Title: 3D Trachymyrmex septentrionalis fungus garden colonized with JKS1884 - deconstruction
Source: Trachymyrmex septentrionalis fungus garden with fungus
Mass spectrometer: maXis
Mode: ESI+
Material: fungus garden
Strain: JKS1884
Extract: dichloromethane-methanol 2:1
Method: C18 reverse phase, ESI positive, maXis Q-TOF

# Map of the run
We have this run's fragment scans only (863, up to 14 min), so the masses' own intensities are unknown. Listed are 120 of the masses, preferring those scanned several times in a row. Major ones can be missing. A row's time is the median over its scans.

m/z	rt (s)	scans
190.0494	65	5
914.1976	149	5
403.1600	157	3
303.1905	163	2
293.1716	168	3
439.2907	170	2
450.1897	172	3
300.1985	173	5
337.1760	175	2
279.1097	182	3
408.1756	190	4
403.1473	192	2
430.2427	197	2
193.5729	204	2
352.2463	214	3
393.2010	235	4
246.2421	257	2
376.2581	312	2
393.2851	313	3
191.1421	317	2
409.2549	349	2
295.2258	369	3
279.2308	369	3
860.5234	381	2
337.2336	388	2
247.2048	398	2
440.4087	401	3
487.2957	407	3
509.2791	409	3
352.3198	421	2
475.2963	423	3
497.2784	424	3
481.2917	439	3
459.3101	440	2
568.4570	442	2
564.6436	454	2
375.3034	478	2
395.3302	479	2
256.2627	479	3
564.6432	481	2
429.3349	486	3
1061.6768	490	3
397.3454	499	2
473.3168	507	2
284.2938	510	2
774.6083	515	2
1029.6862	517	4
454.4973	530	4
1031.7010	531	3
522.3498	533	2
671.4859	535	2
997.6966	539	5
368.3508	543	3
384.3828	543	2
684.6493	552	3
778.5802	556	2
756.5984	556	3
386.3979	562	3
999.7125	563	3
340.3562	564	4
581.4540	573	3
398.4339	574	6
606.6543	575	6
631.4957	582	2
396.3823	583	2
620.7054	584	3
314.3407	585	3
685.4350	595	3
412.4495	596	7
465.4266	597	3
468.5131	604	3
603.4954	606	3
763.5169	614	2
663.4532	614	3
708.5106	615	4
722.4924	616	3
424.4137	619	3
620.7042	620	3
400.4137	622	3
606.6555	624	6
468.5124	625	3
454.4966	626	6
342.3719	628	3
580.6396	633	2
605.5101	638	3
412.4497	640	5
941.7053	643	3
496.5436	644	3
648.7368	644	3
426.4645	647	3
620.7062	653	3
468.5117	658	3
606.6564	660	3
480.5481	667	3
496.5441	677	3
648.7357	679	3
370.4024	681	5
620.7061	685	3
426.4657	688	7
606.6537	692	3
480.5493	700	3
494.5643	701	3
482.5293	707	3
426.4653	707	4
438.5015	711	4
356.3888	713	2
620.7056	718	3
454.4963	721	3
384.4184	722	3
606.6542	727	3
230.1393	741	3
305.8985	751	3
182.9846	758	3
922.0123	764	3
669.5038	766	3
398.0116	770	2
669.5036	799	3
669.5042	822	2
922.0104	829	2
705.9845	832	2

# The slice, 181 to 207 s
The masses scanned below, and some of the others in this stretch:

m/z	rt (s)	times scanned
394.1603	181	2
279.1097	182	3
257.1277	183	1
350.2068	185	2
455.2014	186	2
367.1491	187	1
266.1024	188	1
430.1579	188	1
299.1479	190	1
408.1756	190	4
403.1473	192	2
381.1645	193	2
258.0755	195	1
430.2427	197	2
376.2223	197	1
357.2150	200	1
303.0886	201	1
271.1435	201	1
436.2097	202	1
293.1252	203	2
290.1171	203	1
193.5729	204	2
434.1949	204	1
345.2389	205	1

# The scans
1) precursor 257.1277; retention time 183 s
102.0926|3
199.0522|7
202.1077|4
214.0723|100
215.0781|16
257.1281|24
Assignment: Ion formula C15H17N2O2+; adduct and structure open. This scan alone may not settle the call.

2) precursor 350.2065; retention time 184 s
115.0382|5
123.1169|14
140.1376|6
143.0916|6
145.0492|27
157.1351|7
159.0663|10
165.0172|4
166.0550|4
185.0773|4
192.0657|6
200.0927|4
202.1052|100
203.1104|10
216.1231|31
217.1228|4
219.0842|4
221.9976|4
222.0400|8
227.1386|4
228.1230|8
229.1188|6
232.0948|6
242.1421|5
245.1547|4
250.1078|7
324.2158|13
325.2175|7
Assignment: Tentative composition C18H28N3O4+. This scan alone may not settle the call. Much of the strong signal is not assigned to this ion.

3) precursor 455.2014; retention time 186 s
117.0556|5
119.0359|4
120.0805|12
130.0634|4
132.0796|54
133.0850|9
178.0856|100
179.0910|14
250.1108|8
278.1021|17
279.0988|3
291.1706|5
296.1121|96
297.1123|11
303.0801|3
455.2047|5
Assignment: Low-mass fragments fit 120.0805 C8H10N+, 117.0556 C5H9O3+. No formula scored well. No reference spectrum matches.

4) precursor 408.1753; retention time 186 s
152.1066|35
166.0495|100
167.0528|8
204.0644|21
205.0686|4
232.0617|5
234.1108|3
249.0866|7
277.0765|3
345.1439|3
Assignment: Tentative composition C19H26N3O7+. Estimated probability 0.60.
Peaks:
- m/z 249.0866 C12H13N2O4+
- m/z 232.0617 C12H10NO4+
- m/z 166.0495 C8H8NO3+
- m/z 152.1066 C9H14NO+

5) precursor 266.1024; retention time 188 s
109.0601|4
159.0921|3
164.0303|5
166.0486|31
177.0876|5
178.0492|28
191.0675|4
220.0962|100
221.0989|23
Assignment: Ion formula C13H16NO5+; adduct and structure open. This scan alone may not settle the call. Estimated probability 0.94.
Peaks:
- m/z 220.0962 C12H14NO3+
- m/z 178.0492 C9H8NO3+

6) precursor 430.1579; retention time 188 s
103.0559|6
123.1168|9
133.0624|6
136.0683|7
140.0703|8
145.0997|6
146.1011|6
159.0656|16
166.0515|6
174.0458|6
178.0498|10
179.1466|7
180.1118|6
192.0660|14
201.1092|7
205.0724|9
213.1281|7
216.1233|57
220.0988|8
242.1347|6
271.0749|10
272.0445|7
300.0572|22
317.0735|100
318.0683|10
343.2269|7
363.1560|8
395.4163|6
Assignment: Ion C19H25N3NaO7+, likely [M+Na]+ of C19H25N3O7; structure open. This ion alone may not settle the call. Estimated probability 0.71.
Peaks:
- m/z 363.1560 C18H23N2O6+
- m/z 317.0735 C13H14N2NaO6+
- m/z 242.1347 C7H20N3O6+
- m/z 216.1233 C10H18NO4+
- m/z 213.1281 C15H17O+
- m/z 201.1092 C8H18NaO4+
- m/z 192.0660 C10H10NO3+
- m/z 180.1118 C7H15N3NaO+
- m/z 178.0498 C9H8NO3+
- m/z 159.0656 C7H11O4+
- m/z 140.0703 C7H10NO2+
- m/z 133.0624 C7H10NaO+
- m/z 123.1168 C9H15+

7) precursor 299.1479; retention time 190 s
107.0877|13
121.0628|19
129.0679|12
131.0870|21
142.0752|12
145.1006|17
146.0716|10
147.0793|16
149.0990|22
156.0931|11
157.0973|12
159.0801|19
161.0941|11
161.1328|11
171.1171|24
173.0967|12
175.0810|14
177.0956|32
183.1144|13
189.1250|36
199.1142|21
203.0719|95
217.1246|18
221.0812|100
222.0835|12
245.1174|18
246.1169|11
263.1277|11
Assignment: Tentative composition C15H23O6+. This ion alone may not settle the call.

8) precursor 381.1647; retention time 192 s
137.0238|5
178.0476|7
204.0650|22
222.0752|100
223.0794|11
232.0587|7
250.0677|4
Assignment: Ion C18H25N2O7+, likely [M+H]+ of C18H24N2O7; structure open. Estimated probability 0.81. Likely class: Carboxylic acids and derivatives.
Peaks:
- m/z 222.0752 C11H12NO4+
- m/z 204.0650 C11H10NO3+
- m/z 137.0238 C7H5O3+

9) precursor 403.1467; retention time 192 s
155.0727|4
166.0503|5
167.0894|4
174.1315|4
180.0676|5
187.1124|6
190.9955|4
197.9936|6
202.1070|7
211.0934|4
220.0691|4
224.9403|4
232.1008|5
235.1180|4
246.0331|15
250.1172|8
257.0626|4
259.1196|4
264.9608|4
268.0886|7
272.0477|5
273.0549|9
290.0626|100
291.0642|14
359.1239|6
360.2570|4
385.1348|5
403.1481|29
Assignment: Comes out with scan 8, and the two masses fit one molecule, C18H24N2O7, as [M+H]+ there and [M+Na]+ here. From this scan alone: Tentative composition C21H24FN2O3S+. This scan alone may not settle the call. Estimated probability 0.72.
Structure candidates for C21H23FN2O3S [M+H]+, most likely first:
- O=C(C1Cc2ccccc2CN1S(=O)(=O)c1ccc(F)cc1)N1CCCCC1, p=0.32
- other, p=0.68
Peaks:
- m/z 403.1481 C21H24FN2O3S+ (precursor)
- m/z 359.1239 C19H20FN2O2S+
- m/z 290.0626 C18H12NOS+
- m/z 232.1008 C10H18NO3S+
- m/z 202.1070 C10H17FNS+
- m/z 166.0503 C8H8NO3+

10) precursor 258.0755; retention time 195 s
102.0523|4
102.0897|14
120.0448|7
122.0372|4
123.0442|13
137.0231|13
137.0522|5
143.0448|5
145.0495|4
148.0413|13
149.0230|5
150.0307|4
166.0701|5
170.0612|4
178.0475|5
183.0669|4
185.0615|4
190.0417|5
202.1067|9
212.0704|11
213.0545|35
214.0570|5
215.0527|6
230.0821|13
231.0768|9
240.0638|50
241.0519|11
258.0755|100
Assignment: Tentative composition C14H12NO4+. This scan alone may not settle the call.

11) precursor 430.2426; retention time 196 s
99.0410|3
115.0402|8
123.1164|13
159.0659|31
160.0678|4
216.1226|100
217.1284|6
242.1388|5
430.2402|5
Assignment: Likely COC(=O)CCC(=O)OCCN1C(C)(C)CC(OC(=O)CCC(=O)OC)CC1(C)C (C21H35NO8, [M+H]+). Estimated probability 0.78. Likely class: Carboxylic acids and derivatives.
Structure candidates for C21H35NO8 [M+H]+, most likely first:
- COC(=O)CCC(=O)OCCN1C(C)(C)CC(OC(=O)CCC(=O)OC)CC1(C)C, p=0.78
- other, p=0.22
Peaks:
- m/z 430.2402 C21H36NO8+ (precursor)
- m/z 242.1388 C12H20NO4+
- m/z 216.1226 C10H18NO4+
- m/z 159.0659 C7H11O4+ (piece *CCOC(=O)CCC(=O)OC)
- m/z 123.1164 C9H15+

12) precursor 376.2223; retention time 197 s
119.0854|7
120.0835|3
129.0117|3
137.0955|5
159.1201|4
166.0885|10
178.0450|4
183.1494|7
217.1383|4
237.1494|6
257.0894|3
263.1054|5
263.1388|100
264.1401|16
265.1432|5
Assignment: Ion C20H30N3O4+, likely [M+H]+ of C20H29N3O4; structure open. Estimated probability 0.84. Likely class: Carboxylic acids and derivatives.
Structure candidates for C20H29N3O4 [M+H]+, most likely first:
- Ile-Pro-Phe, CCC(C)C(N)C(=O)N1CCCC1C(=O)NC(Cc1ccccc1)C(=O)O, p=0.37
- Leu-Pro-Phe, CC(C)CC(N)C(=O)N1CCCC1C(=O)NC(Cc1ccccc1)C(=O)O, p=0.14
- CC(C)CC(N)C(=O)N1CCC(C(=O)NC(C(=O)O)c2ccccc2)CC1, p=0.05
- other, p=0.44
Peaks:
- m/z 263.1388 C14H19N2O3+
- m/z 237.1494 C14H21O3+
- m/z 183.1494 C10H19N2O+
- m/z 137.0955 C9H13O+
- m/z 119.0854 C9H11+

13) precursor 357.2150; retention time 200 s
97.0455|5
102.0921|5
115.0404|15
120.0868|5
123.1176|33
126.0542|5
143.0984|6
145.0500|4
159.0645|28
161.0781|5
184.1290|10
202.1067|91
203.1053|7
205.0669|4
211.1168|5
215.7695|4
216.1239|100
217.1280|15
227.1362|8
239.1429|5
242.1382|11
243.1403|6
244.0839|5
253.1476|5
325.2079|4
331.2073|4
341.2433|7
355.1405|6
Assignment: Reads as magnesium adduct ion (MgC17H34N2O2Cl+). Estimated probability 0.51.

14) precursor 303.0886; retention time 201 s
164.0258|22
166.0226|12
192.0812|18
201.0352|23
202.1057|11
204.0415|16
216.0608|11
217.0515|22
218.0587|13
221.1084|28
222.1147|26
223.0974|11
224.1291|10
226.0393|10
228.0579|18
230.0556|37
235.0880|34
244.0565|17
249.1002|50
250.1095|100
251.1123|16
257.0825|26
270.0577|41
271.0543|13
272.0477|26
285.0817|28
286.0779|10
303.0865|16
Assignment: Precursor loses CH5N to 272.0477, C2H5NO2 to 228.0579. No formula scored well. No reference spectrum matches.

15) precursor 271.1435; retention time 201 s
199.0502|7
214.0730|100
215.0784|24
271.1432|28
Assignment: Putatively Quinolactacin A (C16H18N2O2, [M+H]+): c12ccccc1n(C)c1c(c2=O)C(=O)NC1C(C)CC. Compound class: Quinolines and derivatives.
Peaks:
- m/z 271.1432 C16H19N2O2+ (precursor)
- m/z 214.0730 C12H10N2O2+•
- m/z 199.0502 C11H7N2O2+

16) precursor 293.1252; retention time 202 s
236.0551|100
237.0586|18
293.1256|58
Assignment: Comes out with scan 15, and together they fit one molecule, C16H18N2O2, as [M+H]+ there and [M+Na]+ here. Likely Quinolactacin A, CCC(C)C1N=C(O)c2c1n(C)c1ccccc1c2=O (C16H18N2O2, [M+Na]+). Estimated probability 0.74.
Structure candidates for C16H18N2O2 [M+Na]+, most likely first:
- Quinolactacin A, CCC(C)C1N=C(O)c2c1n(C)c1ccccc1c2=O, p=0.74
- Quinolactacin E, CC(C)CC1NC(=O)c2c1n(C)c1ccccc1c2=O, p=0.04
- other, p=0.22
Peaks:
- m/z 293.1256 C16H18N2NaO2+ (precursor)
- m/z 236.0551 C12H9N2NaO2+•

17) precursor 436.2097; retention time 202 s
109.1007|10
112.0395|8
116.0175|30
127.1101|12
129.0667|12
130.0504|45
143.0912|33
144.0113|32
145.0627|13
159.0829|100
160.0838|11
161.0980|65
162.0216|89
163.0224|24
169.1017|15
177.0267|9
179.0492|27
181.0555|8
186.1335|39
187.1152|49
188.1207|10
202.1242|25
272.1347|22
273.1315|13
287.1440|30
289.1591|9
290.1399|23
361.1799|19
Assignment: Ion C18H34N3O7S+, likely [M+H]+ of C18H33N3O7S; structure open. Estimated probability 0.96. Likely class: Carboxylic acids and derivatives.
Peaks:
- m/z 361.1799 C16H29N2O5S+
- m/z 290.1399 C16H20NO4+
- m/z 289.1591 C13H25N2O3S+
- m/z 287.1440 C13H23N2O3S+
- m/z 273.1315 C17H21OS+
- m/z 272.1347 C16H20N2S+•
- m/z 187.1152 C10H19OS+
- m/z 169.1017 C13H13+
- m/z 144.0113 C5H6NO2S+
- m/z 130.0504 C5H8NO3+
- m/z 129.0667 C5H9N2O2+
- m/z 116.0175 C4H6NOS+
- m/z 112.0395 C5H6NO2+
- m/z 109.1007 C8H13+

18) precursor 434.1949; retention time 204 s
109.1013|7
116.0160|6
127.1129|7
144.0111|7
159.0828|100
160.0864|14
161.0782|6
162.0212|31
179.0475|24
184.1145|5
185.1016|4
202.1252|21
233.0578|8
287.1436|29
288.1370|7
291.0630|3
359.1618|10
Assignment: Ion C18H32N3O7S+, likely [M+H]+ of C18H31N3O7S; structure open. Estimated probability 0.95. Likely class: Carboxylic acids and derivatives.
Structure candidates for C18H31N3O7S [M+H]+, most likely first:
- CCCCCC(=O)CCSCC(NC(=O)CCC(N)C(=O)O)C(=O)NCC(=O)O (in silico), p=0.21
- other, p=0.79
Peaks:
- m/z 288.1370 C12H22N3O3S+
- m/z 287.1436 C13H23N2O3S+
- m/z 144.0111 C5H6NO2S+
- m/z 127.1129 C8H15O+
- m/z 116.0160 C4H6NOS+
- m/z 109.1013 C8H13+

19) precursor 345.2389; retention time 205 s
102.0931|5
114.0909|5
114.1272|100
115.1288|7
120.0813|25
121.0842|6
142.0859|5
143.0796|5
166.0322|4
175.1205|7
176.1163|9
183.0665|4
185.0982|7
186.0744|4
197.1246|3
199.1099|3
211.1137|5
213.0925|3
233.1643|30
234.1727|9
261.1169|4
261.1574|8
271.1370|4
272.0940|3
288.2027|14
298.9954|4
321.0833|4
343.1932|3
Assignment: Low-mass fragments fit 120.0813 C8H10N+, 114.1272 C7H16N+. Commonly read as 120.0813 (phenylalanine immonium), though other structures fit. Ranked ion formulas (unconfirmed): C17H33N2O5+ 0.09. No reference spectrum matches.

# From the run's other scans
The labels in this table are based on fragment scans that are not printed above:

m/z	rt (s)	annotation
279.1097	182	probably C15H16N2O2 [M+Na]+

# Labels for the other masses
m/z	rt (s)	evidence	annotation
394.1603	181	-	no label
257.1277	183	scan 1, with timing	probably [M+H]+ of the molecule that gives 279.1097 (C15H16N2O2)
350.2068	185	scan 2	tentatively C18H28N3O4+ (the spectrum may be mixed)
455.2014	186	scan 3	no label
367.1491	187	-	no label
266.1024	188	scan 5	probably C13H16NO5+
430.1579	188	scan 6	probably C19H25N3O7 [M+Na]+
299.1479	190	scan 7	tentatively C15H23O6+
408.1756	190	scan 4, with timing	probably [M+H]+ of the molecule that gives 430.1579 (C19H25N3O7)
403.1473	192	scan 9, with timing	tentatively C21H24FN2O3S+, though it may just be [M+Na]+ of the molecule that gives 381.1645 (C18H24N2O7)
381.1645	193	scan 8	probably C18H24N2O7 [M+H]+
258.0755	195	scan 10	tentatively C14H12NO4+
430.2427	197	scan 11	likely COC(=O)CCC(=O)OCCN1C(C)(C)CC(OC(=O)CCC(=O)OC)CC1(C)C, C21H35NO8 [M+H]+, usually a lab contaminant
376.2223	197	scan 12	probably C20H29N3O4 [M+H]+
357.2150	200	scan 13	probably a magnesium adduct ion
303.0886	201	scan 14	no label
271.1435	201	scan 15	putatively Quinolactacin A, C16H18N2O2 [M+H]+
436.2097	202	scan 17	probably C18H33N3O7S [M+H]+
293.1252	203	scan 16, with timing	probably [M+Na]+ of the molecule that gives 271.1435 (putatively Quinolactacin A)
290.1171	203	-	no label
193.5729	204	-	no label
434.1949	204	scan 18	probably C18H31N3O7S [M+H]+
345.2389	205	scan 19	no label

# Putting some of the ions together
- At 182 s, 2 masses probably come from one molecule, C15H16N2O2: 279.1097 [M+Na]+ and 257.1277 [M+H]+.
- At 188 s, 2 masses probably come from one molecule, C19H25N3O7: 430.1579 [M+Na]+ and 408.1756 [M+H]+.
- At 201 s, 2 masses probably come from one molecule, putatively Quinolactacin A (C16H18N2O2): 271.1435 [M+H]+ and 293.1252 [M+Na]+.